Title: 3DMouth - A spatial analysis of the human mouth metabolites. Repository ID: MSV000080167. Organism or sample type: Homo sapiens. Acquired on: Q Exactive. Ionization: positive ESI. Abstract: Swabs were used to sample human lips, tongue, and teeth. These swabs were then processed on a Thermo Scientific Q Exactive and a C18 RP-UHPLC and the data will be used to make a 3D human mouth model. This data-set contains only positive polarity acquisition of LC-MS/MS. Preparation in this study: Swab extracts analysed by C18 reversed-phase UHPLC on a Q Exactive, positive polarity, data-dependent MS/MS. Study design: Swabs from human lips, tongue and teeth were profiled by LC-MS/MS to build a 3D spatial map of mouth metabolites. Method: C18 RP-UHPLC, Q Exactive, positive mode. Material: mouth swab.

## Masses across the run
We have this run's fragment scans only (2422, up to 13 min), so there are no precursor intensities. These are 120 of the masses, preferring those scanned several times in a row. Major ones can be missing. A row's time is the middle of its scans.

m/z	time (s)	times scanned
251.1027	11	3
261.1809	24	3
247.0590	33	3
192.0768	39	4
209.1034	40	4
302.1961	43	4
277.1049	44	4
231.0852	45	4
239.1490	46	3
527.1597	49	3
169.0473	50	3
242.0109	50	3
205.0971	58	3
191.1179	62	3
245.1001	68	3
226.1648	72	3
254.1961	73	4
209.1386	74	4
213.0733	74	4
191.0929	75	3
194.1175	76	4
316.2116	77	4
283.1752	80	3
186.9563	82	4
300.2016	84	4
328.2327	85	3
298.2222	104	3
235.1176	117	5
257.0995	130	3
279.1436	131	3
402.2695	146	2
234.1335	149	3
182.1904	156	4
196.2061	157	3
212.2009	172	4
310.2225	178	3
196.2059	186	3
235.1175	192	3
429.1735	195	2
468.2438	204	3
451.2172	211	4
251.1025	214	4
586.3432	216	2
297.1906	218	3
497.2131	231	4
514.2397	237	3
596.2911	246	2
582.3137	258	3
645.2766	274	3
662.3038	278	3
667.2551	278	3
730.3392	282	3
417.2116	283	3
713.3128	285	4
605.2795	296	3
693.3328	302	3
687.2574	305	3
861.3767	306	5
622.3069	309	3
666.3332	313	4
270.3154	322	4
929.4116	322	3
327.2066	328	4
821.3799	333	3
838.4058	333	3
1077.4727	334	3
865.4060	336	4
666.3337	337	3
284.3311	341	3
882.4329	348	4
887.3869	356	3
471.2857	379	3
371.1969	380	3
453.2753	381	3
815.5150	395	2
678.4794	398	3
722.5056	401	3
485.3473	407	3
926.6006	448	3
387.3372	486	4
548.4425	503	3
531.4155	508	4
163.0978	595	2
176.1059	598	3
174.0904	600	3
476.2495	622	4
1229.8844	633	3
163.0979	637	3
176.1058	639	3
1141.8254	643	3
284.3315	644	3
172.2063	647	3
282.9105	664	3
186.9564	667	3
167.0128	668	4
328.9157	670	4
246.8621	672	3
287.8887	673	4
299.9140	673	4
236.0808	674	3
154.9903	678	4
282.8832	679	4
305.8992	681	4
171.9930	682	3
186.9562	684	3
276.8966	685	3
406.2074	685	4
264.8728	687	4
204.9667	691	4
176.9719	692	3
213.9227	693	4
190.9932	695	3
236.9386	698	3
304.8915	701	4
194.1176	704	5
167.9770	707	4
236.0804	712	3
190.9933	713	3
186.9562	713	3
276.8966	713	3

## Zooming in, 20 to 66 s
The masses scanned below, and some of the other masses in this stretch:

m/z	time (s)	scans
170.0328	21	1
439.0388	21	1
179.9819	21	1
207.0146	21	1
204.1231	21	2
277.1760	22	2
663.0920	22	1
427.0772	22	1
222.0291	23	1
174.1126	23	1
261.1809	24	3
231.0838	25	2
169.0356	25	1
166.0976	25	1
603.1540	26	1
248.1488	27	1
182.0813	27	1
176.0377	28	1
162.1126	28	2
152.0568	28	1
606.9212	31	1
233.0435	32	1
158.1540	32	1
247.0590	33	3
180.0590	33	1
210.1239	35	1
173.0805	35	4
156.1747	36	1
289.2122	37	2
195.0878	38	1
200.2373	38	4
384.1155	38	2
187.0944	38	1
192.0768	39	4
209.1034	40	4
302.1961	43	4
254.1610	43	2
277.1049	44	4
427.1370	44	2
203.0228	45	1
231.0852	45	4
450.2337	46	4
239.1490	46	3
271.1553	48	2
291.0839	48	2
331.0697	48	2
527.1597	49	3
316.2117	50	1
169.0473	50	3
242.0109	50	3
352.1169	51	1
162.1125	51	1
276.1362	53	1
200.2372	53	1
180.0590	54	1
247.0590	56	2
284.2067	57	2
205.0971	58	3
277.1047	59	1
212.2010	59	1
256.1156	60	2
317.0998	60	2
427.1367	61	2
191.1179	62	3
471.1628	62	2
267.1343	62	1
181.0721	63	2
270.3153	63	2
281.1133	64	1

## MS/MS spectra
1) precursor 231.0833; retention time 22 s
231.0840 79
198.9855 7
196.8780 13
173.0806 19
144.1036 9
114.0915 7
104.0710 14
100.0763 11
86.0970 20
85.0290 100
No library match. No formula scored well.

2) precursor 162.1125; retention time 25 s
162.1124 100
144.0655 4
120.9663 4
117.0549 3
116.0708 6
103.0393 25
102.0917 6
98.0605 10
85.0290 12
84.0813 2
The ion is C7H16NO3+.
Annotated peaks:
- 84.0813 = C5H10N+ (C2H6O3 lost)
- 85.0290 = C4H5O2+
- 98.0605 = C5H8NO+
- 102.0917 = C5H12NO+ (C2H4O2 lost)
- 103.0393 = C4H7O3+ (C3H9N lost)
- 116.0708 = C5H10NO2+ (C2H6O lost)
- 117.0549 = C5H9O3+ (C2H7N lost)
- 162.1124 = precursor

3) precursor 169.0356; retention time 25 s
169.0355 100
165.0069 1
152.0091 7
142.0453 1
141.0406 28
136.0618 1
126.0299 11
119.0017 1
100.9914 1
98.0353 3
Neutral formula C5H4N4O3 ([M+H]+); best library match Uric acid, SMILES O=c1[nH]c(=O)c2[nH]c(=O)[nH]c2[nH]1.
Annotated peaks:
- 98.0353 = C3H4N3O+ (C2HNO2 lost)
- 126.0299 = C4H4N3O2+ (HNCO lost)
- 141.0406 = C4H5N4O2+ (CO lost)
- 169.0355 = precursor

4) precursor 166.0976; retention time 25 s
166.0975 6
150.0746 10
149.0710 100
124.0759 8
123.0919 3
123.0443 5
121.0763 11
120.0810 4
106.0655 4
Likely formula C8H11N3O ([M+H]+, ion C8H12N3O+).
Annotated peaks:
- 121.0763 = C7H9N2+ (CH3NO lost)
- 124.0759 = C7H10NO+ (CH2N2 lost)
- 149.0710 = C8H9N2O+ (NH3 lost)
- 166.0975 = precursor
Candidates for C8H11N3O [M+H]+, with the chance of each:
- (3-amino-4-methylphenyl)urea, Cc1ccc(NC(N)=O)cc1N 25%
- (5-amino-2-methylphenyl)urea, Cc1ccc(N)cc1NC(N)=O 11%
- (3-amino-2-methylphenyl)urea, Cc1c(N)cccc1NC(N)=O 3%
- something else 61%

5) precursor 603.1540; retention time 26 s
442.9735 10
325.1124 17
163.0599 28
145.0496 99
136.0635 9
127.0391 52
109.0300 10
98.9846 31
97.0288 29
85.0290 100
Ion formula probably C30H28NaO12+. The call may need more than this one scan.
Annotated peaks:
- 85.0290 = C4H5O2+
- 97.0288 = C5H5O2+
- 109.0300 = C6H5O2+
- 127.0391 = C6H7O3+
- 145.0496 = C6H9O4+
- 163.0599 = C6H11O5+

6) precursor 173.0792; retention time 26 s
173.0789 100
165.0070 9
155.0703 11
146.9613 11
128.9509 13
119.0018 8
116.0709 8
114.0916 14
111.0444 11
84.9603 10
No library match. No formula scored well. Fragments with one fitting formula: 116.0709 C5H10NO2+.

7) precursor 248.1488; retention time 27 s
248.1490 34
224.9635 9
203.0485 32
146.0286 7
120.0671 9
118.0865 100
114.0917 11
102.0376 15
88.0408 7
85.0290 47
[M+H]+ of CAR 4:0;O, C11H21NO5 (rule-based lipid annotation).
Annotated peaks:
- 85.0290 = C4H5O2+
- 88.0408 = C3H6NO2+
- 114.0917 = C6H12NO+
- 118.0865 = C5H12NO2+
- 120.0671 = C4H10NO3+
- 248.1490 = precursor

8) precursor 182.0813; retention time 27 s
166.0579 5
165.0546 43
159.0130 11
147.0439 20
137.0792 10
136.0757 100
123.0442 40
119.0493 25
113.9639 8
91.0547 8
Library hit: Tyrosine; C9H11NO3; [M+H]+; NC(Cc1ccc(O)cc1)C(=O)O. Class: Carboxylic acids and derivatives.
Annotated peaks:
- 91.0547 = C7H7+ (C2H5NO3 lost)
- 119.0493 = C8H7O+ (CH5NO2 lost)
- 123.0442 = C7H7O2+ (C2H5NO lost)
- 136.0757 = C8H10NO+ (CH2O2 lost)
- 147.0439 = C9H7O2+ (H2O + NH3 lost)
- 165.0546 = C9H9O3+ (NH3 lost)

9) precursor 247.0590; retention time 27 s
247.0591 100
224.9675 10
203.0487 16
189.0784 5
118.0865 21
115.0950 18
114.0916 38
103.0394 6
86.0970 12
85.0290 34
Ion formula probably C9H12KN4O2+. Another ion of the same compound would help confirm this.
Annotated peaks:
- 85.0290 = C4H5O2+
- 114.0916 = C6H12NO+
- 189.0784 = C9H9N4O+
- 247.0591 = precursor

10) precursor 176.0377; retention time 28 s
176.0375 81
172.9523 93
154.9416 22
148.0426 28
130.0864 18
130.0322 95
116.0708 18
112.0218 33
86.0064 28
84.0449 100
Ion formula probably C6H10NO3S+. The call may need more than this one scan.
Annotated peaks:
- 84.0449 = C4H6NO+ (C2H4O2S lost)
- 86.0064 = C3H4NS+ (C3H6O3 lost)
- 112.0218 = C5H6NS+ (CH2O2 + H2O lost)
- 116.0708 = C5H10NO2+ (COS lost)
- 130.0322 = C5H8NOS+ (CH2O2 lost)
- 148.0426 = C5H10NO2S+ (CO lost)
- 176.0375 = precursor
Candidates for C6H9NO3S [M+H]+, with the chance of each:
- 2-acetyl-1,3-thiazolidine-4-carboxylic acid, CC(=O)C1NC(C(=O)O)CS1 22%
- something else 78%

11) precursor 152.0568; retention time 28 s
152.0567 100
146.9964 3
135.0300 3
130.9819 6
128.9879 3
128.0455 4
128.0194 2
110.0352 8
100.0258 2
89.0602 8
The ion is C5H6N5O+.

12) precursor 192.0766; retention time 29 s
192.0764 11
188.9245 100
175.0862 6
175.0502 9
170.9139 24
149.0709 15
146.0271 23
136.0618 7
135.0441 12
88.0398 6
Likely formula C9H9N3O2 ([M+H]+, ion C9H10N3O2+). Some main peaks are unassigned, so the spectrum may be mixed.

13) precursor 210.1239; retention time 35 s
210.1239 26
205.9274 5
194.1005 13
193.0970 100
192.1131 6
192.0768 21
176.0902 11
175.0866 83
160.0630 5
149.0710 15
Likely formula C10H15N3O2 ([M+H]+, ion C10H16N3O2+). Likely class: Benzene and substituted derivatives.
Annotated peaks:
- 149.0710 = C8H9N2O+ (C2H7NO lost)
- 175.0866 = C10H11N2O+ (H2O + NH3 lost)
- 192.1131 = C10H14N3O+ (H2O lost)
- 193.0970 = C10H13N2O2+ (NH3 lost)
- 210.1239 = precursor

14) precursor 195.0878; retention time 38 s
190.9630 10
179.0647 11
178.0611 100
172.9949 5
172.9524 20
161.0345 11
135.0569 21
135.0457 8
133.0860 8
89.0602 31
The ion is C8H11N4O2+.
Annotated peaks:
- 135.0569 = C7H7N2O+ (CH4N2O lost)
- 178.0611 = C8H8N3O2+ (NH3 lost)
Candidates for C8H10N4O2 [M+H]+, with the chance of each:
- [3-(carbamoylamino)phenyl]urea, NC(=O)Nc1cccc(NC(N)=O)c1 38%
- 3-(2-carbamoylhydrazinyl)benzamide, NC(=O)NNc1cccc(C(N)=O)c1 4%
- something else 58%

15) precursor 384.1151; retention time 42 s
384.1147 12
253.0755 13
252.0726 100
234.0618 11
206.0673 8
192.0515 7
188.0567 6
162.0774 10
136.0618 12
S-N6-succinyladenosine, C14H17N5O8, [M+H]+, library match (level 2). SMILES O=C(O)CC(Nc1ncnc2c1ncn2C1OC(CO)C(O)C1O)C(=O)O. Compound class: Purine nucleosides.

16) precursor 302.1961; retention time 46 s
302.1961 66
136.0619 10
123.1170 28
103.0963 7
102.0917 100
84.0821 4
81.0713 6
Tentatively CC1(C)CC(OC(=O)CCC(=O)O)CC(C)(C)N1CCO (C15H27NO5, [M+H]+).
Annotated peaks:
- 81.0713 = C6H9+
- 102.0917 = C5H12NO+
- 123.1170 = C9H15+
- 136.0619 = C4H10NO4+
- 302.1961 = precursor
Candidates for C15H27NO5 [M+H]+, with the chance of each:
- CC1(C)CC(OC(=O)CCC(=O)O)CC(C)(C)N1CCO 65%
- CC1(C)CC(O)CC(C)(C)N1CCOC(=O)CCC(=O)O 5%
- CCON1C(C)(C)CC(OC(=O)CCC(=O)O)CC1(C)C 4%
- CC(O)N1C(C)(C)CC(OC(=O)CCC(=O)O)CC1(C)C 3%
- something else 23%

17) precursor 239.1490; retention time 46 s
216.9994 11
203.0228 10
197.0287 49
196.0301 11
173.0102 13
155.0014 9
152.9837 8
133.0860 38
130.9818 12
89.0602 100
Likely formula C10H22O6 ([M+H]+, ion C10H23O6+).
Annotated peaks:
- 89.0602 = C4H9O2+
Candidates for C10H22O6 [M+H]+, with the chance of each:
- pentaethylene glycol, OCCOCCOCCOCCOCCO 43%
- something else 57%

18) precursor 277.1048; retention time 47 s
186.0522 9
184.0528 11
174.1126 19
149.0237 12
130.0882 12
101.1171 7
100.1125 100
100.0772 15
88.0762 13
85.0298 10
Appears at about the same time as scan 17, and together they fit one molecule, C10H22O6, as [M+H]+ there and [M+K]+ here. From this scan alone: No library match. No formula scored well. Fragments with one fitting formula: 130.0882 C6H12NO2+, 100.1125 C6H14N+, 88.0762 C4H10NO+, 85.0298 C4H5O2+.

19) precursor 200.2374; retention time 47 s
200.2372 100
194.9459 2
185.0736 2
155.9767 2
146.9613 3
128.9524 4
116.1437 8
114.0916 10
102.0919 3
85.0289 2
The ion is C13H30N+.

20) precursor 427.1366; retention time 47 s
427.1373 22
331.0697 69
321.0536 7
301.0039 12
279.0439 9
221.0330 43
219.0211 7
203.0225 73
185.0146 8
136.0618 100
Ion formula probably C18H28KO9+. Another ion of the same compound would help confirm this. Some main peaks are unassigned, so the spectrum may be mixed.

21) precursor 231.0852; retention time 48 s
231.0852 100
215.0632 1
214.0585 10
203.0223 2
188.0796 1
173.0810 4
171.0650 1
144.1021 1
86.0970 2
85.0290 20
Likely formula C9H12N4O2 ([M+Na]+, ion C9H12N4NaO2+). A better scan would help confirm this.
Annotated peaks:
- 85.0290 = C4H5O2+
- 188.0796 = C8H11N3NaO+ (HNCO lost)
- 214.0585 = C9H9N3NaO2+ (NH3 lost)
- 231.0852 = precursor

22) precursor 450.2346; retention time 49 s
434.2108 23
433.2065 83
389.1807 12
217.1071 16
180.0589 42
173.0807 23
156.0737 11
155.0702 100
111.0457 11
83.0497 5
Tentatively 1,4,7,14,17,20-hexaoxacyclohexacosane-8,13,21,26-tetrone, O=C1CCCCC(=O)OCCOCCOC(=O)CCCCC(=O)OCCOCCO1 (C20H32O10, [M+NH4]+).
Annotated peaks:
- 83.0497 = C5H7O+
- 111.0457 = C6H7O2+
- 389.1807 = C18H29O9+ (C2H7NO lost)
- 433.2065 = C20H33O10+ (NH3 lost)
Candidates for C20H32O10 [M+NH4]+, with the chance of each:
- 1,4,7,14,17,20-hexaoxacyclohexacosane-8,13,21,26-tetrone, O=C1CCCCC(=O)OCCOCCOC(=O)CCCCC(=O)OCCOCCO1 52%
- something else 48%

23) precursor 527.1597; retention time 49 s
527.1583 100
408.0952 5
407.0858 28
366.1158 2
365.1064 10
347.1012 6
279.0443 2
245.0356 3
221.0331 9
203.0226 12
[M+Na]+ of C18H32O16; a weak lead is Melezitose, OCC1OC(OC2C(O)C(CO)OC2(CO)OC2OC(CO)C(O)C(O)C2O)C(O)C(O)C1O or something close to it. Likely class: Organooxygen compounds.
Annotated peaks:
- 365.1064 = C12H22NaO11+
- 407.0858 = C15H19O13+
- 527.1583 = precursor

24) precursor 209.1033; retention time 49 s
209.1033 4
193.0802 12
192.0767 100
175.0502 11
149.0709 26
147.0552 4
This mass peaks at the same time as that of scan 12, and together they fit one molecule, C9H9N3O2, as [M+H]+ there and [M+NH4]+ here. So this ion is probably C9H13N4O2+.
Annotated peaks:
- 149.0709 = C8H9N2O+ (CH4N2O lost)
- 192.0767 = C9H10N3O2+ (NH3 lost)
- 209.1033 = precursor
Candidates, with the chance of each:
- [3-(carbamoylamino)-4-methylphenyl]urea, Cc1ccc(NC(N)=O)cc1NC(N)=O as [M+H]+ 19%
- [3-(carbamoylamino)-2-methylphenyl]urea, Cc1c(NC(N)=O)cccc1NC(N)=O as [M+H]+ 6%
- (3-isocyanato-4-methylphenyl)urea, Cc1ccc(NC(N)=O)cc1N=C=O as [M+NH4]+ 5%
- something else 70%

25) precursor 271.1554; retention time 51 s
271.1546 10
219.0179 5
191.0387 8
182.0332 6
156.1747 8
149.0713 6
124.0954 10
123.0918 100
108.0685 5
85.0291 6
Ion formula probably C15H19N4O+.
Annotated peaks:
- 123.0918 = C7H11N2+
- 149.0713 = C8H9N2O+
- 271.1546 = precursor
Candidates for C15H18N4O [M+H]+, with the chance of each:
- 1,3-bis(5-amino-2-methylphenyl)urea, Cc1ccc(N)cc1NC(=O)Nc1cc(N)ccc1C 16%
- 1,3-bis(3-amino-4-methylphenyl)urea, Cc1ccc(NC(=O)Nc2ccc(C)c(N)c2)cc1N 6%
- something else 78%

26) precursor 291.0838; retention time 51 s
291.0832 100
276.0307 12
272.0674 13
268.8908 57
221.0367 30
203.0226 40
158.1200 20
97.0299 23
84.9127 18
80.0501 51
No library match. No formula scored well. Fragments with one fitting formula: 80.0501 C5H6N+.

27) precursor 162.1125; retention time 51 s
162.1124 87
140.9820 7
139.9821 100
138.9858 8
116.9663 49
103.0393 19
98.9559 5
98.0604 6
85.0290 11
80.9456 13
The ion is C7H16NO3+. Some main peaks are unassigned, so the spectrum may be mixed.

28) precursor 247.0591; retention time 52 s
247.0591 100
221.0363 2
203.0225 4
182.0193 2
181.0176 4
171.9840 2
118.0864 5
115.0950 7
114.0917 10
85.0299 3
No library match. No formula scored well. Fragments with one fitting formula: 118.0864 C5H12NO2+, 85.0299 C4H5O2+.

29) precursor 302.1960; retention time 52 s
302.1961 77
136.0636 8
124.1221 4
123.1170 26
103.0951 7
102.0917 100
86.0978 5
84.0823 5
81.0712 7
Tentatively CC1(C)CC(OC(=O)CCC(=O)O)CC(C)(C)N1CCO (C15H27NO5, [M+H]+).
Annotated peaks:
- 81.0712 = C6H9+
- 84.0823 = C5H10N+
- 86.0978 = C5H12N+
- 102.0917 = C5H12NO+
- 123.1170 = C9H15+
- 302.1961 = precursor
Candidates for C15H27NO5 [M+H]+, with the chance of each:
- CC1(C)CC(OC(=O)CCC(=O)O)CC(C)(C)N1CCO 65%
- CC1(C)CC(O)CC(C)(C)N1CCOC(=O)CCC(=O)O 5%
- CCON1C(C)(C)CC(OC(=O)CCC(=O)O)CC1(C)C 4%
- CC(O)N1C(C)(C)CC(OC(=O)CCC(=O)O)CC1(C)C 3%
- something else 23%

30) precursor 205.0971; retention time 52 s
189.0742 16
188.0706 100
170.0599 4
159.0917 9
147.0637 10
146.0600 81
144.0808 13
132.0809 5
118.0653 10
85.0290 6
[M+H]+ of Tryptophan (C11H12N2O2); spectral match. O=C(O)C(N)Cc1c[nH]c2ccccc12 Could also be O=C(O)CNCc1c[nH]c2ccccc12. Belongs to Organoheterocyclic compounds > Indoles and derivatives.
Annotated peaks:
- 118.0653 = C8H8N+ (C3H5NO2 lost)
- 132.0809 = C9H10N+ (C2H3NO2 lost)
- 144.0808 = C10H10N+ (CH3NO2 lost)
- 146.0600 = C9H8NO+ (C2H5NO lost)
- 159.0917 = C10H11N2+ (CH2O2 lost)
- 170.0599 = C11H8NO+ (H2O + NH3 lost)
- 188.0706 = C11H10NO2+ (NH3 lost)

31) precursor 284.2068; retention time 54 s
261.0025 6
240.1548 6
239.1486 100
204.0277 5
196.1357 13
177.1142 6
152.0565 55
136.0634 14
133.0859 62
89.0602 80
Ion formula probably C12H30NO6+.
Annotated peaks:
- 89.0602 = C4H9O2+
- 152.0565 = C4H10NO5+
- 196.1357 = C11H18NO2+
- 239.1486 = C10H23O6+ (C2H7N lost)

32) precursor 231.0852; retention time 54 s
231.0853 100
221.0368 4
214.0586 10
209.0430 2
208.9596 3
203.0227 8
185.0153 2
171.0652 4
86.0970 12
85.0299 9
Ion formula probably C9H12N4NaO2+. A better scan would help confirm this.

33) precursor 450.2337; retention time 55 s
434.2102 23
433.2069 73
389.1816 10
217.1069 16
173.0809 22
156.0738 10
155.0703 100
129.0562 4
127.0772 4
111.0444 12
Likely 1,4,7,14,17,20-hexaoxacyclohexacosane-8,13,21,26-tetrone, O=C1CCCCC(=O)OCCOCCOC(=O)CCCCC(=O)OCCOCCO1 (C20H32O10, [M+NH4]+).
Annotated peaks:
- 111.0444 = C6H7O2+
- 389.1816 = C18H29O9+ (C2H7NO lost)
- 433.2069 = C20H33O10+ (NH3 lost)
Candidates for C20H32O10 [M+NH4]+, with the chance of each:
- 1,4,7,14,17,20-hexaoxacyclohexacosane-8,13,21,26-tetrone, O=C1CCCCC(=O)OCCOCCOC(=O)CCCCC(=O)OCCOCCO1 74%
- something else 26%

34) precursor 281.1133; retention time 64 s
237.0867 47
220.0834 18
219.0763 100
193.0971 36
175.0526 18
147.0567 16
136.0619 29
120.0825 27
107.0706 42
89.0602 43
Ion formula probably C13H17N2O5+. Likely class: Benzene and substituted derivatives.
Annotated peaks:
- 89.0602 = C4H9O2+
- 107.0706 = C4H11O3+
- 120.0825 = C8H10N+
- 136.0619 = C4H10NO4+
- 147.0567 = C8H7N2O+
- 175.0526 = C9H7N2O2+
- 193.0971 = C10H13N2O2+ (C3H4O3 lost)
- 219.0763 = C11H11N2O3+ (C2H6O2 lost)
- 237.0867 = C11H13N2O4+ (C2H4O lost)
Candidates for C13H18N2O6 [M+H-H2O]+, with the chance of each:
- Cc1ccc(NC(=O)OCCO)cc1NC(=O)OCCO 26%
- something else 74%

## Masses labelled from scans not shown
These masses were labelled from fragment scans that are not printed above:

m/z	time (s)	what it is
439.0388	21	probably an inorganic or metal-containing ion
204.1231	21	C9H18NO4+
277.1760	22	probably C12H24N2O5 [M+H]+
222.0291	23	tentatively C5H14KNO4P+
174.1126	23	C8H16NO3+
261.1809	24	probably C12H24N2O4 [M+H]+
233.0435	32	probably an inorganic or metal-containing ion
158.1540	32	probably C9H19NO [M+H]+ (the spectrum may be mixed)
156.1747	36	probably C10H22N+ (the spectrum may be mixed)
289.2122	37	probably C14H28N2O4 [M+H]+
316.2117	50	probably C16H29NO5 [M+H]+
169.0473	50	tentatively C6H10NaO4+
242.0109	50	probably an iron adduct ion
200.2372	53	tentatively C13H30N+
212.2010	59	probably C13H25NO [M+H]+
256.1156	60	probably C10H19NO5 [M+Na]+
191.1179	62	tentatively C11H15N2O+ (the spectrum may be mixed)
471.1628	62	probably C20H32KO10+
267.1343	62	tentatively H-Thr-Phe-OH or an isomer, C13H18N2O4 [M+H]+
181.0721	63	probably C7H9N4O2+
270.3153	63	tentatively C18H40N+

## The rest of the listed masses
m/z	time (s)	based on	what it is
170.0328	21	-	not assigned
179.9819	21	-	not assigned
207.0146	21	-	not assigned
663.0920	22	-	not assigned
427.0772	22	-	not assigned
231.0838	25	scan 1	not assigned
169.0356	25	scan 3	putatively Uric acid, C5H4N4O3 [M+H]+
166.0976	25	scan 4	probably C8H11N3O [M+H]+
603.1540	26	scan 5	tentatively C30H28NaO12+
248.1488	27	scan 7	CAR 4:0;O, C11H21NO5 [M+H]+
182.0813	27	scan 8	putatively Tyrosine, C9H11NO3 [M+H]+
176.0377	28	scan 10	tentatively C6H10NO3S+
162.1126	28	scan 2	C7H16NO3+
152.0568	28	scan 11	probably C5H6N5O+
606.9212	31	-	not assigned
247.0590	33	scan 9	tentatively C9H12KN4O2+
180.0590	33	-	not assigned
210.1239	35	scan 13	probably C10H15N3O2 [M+H]+
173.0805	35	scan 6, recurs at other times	not assigned (perhaps background, or a peak's tail)
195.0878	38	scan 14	C8H11N4O2+
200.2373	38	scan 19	probably C13H30N+
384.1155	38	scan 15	putatively S-N6-succinyladenosine, C14H17N5O8 [M+H]+
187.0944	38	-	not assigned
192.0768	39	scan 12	probably C9H9N3O2 [M+H]+ (the spectrum may be mixed)
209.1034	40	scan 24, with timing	probably [M+NH4]+ of the molecule that gives 192.0768 (C9H9N3O2)
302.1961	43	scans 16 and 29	tentatively CC1(C)CC(OC(=O)CCC(=O)O)CC(C)(C)N1CCO, C15H27NO5 [M+H]+, usually a lab contaminant
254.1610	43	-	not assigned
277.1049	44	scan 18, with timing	probably [M+K]+ of the molecule that gives 239.1490 (C10H22O6)
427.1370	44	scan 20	tentatively C18H28KO9+ (the spectrum may be mixed)
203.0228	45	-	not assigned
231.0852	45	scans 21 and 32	probably C9H12N4O2 [M+Na]+
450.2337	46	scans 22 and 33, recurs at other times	likely 1,4,7,14,17,20-hexaoxacyclohexacosane-8,13,21,26-tetrone, C20H32O10 [M+NH4]+, usually a lab contaminant (perhaps background, or a peak's tail)
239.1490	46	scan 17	probably C10H22O6 [M+H]+
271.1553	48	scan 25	tentatively C15H19N4O+
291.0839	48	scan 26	not assigned
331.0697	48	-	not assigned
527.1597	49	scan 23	tentatively Melezitose or an isomer, C18H32O16 [M+Na]+
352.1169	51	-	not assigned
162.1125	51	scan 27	probably C7H16NO3+ (the spectrum may be mixed)
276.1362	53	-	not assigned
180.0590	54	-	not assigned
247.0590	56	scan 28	not assigned
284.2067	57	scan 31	tentatively C12H30NO6+
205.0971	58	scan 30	putatively Tryptophan or an isomer, C11H12N2O2 [M+H]+
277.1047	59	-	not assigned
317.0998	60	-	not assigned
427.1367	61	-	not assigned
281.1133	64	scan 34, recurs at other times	tentatively C13H17N2O5+ (perhaps background, or a peak's tail)

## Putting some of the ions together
- At 39 s, 2 masses probably come from one molecule, C9H9N3O2: 192.0768 [M+H]+ and 209.1034 [M+NH4]+.
- At 46 s, 2 masses probably come from one molecule, C10H22O6: 239.1490 [M+H]+ and 277.1049 [M+K]+.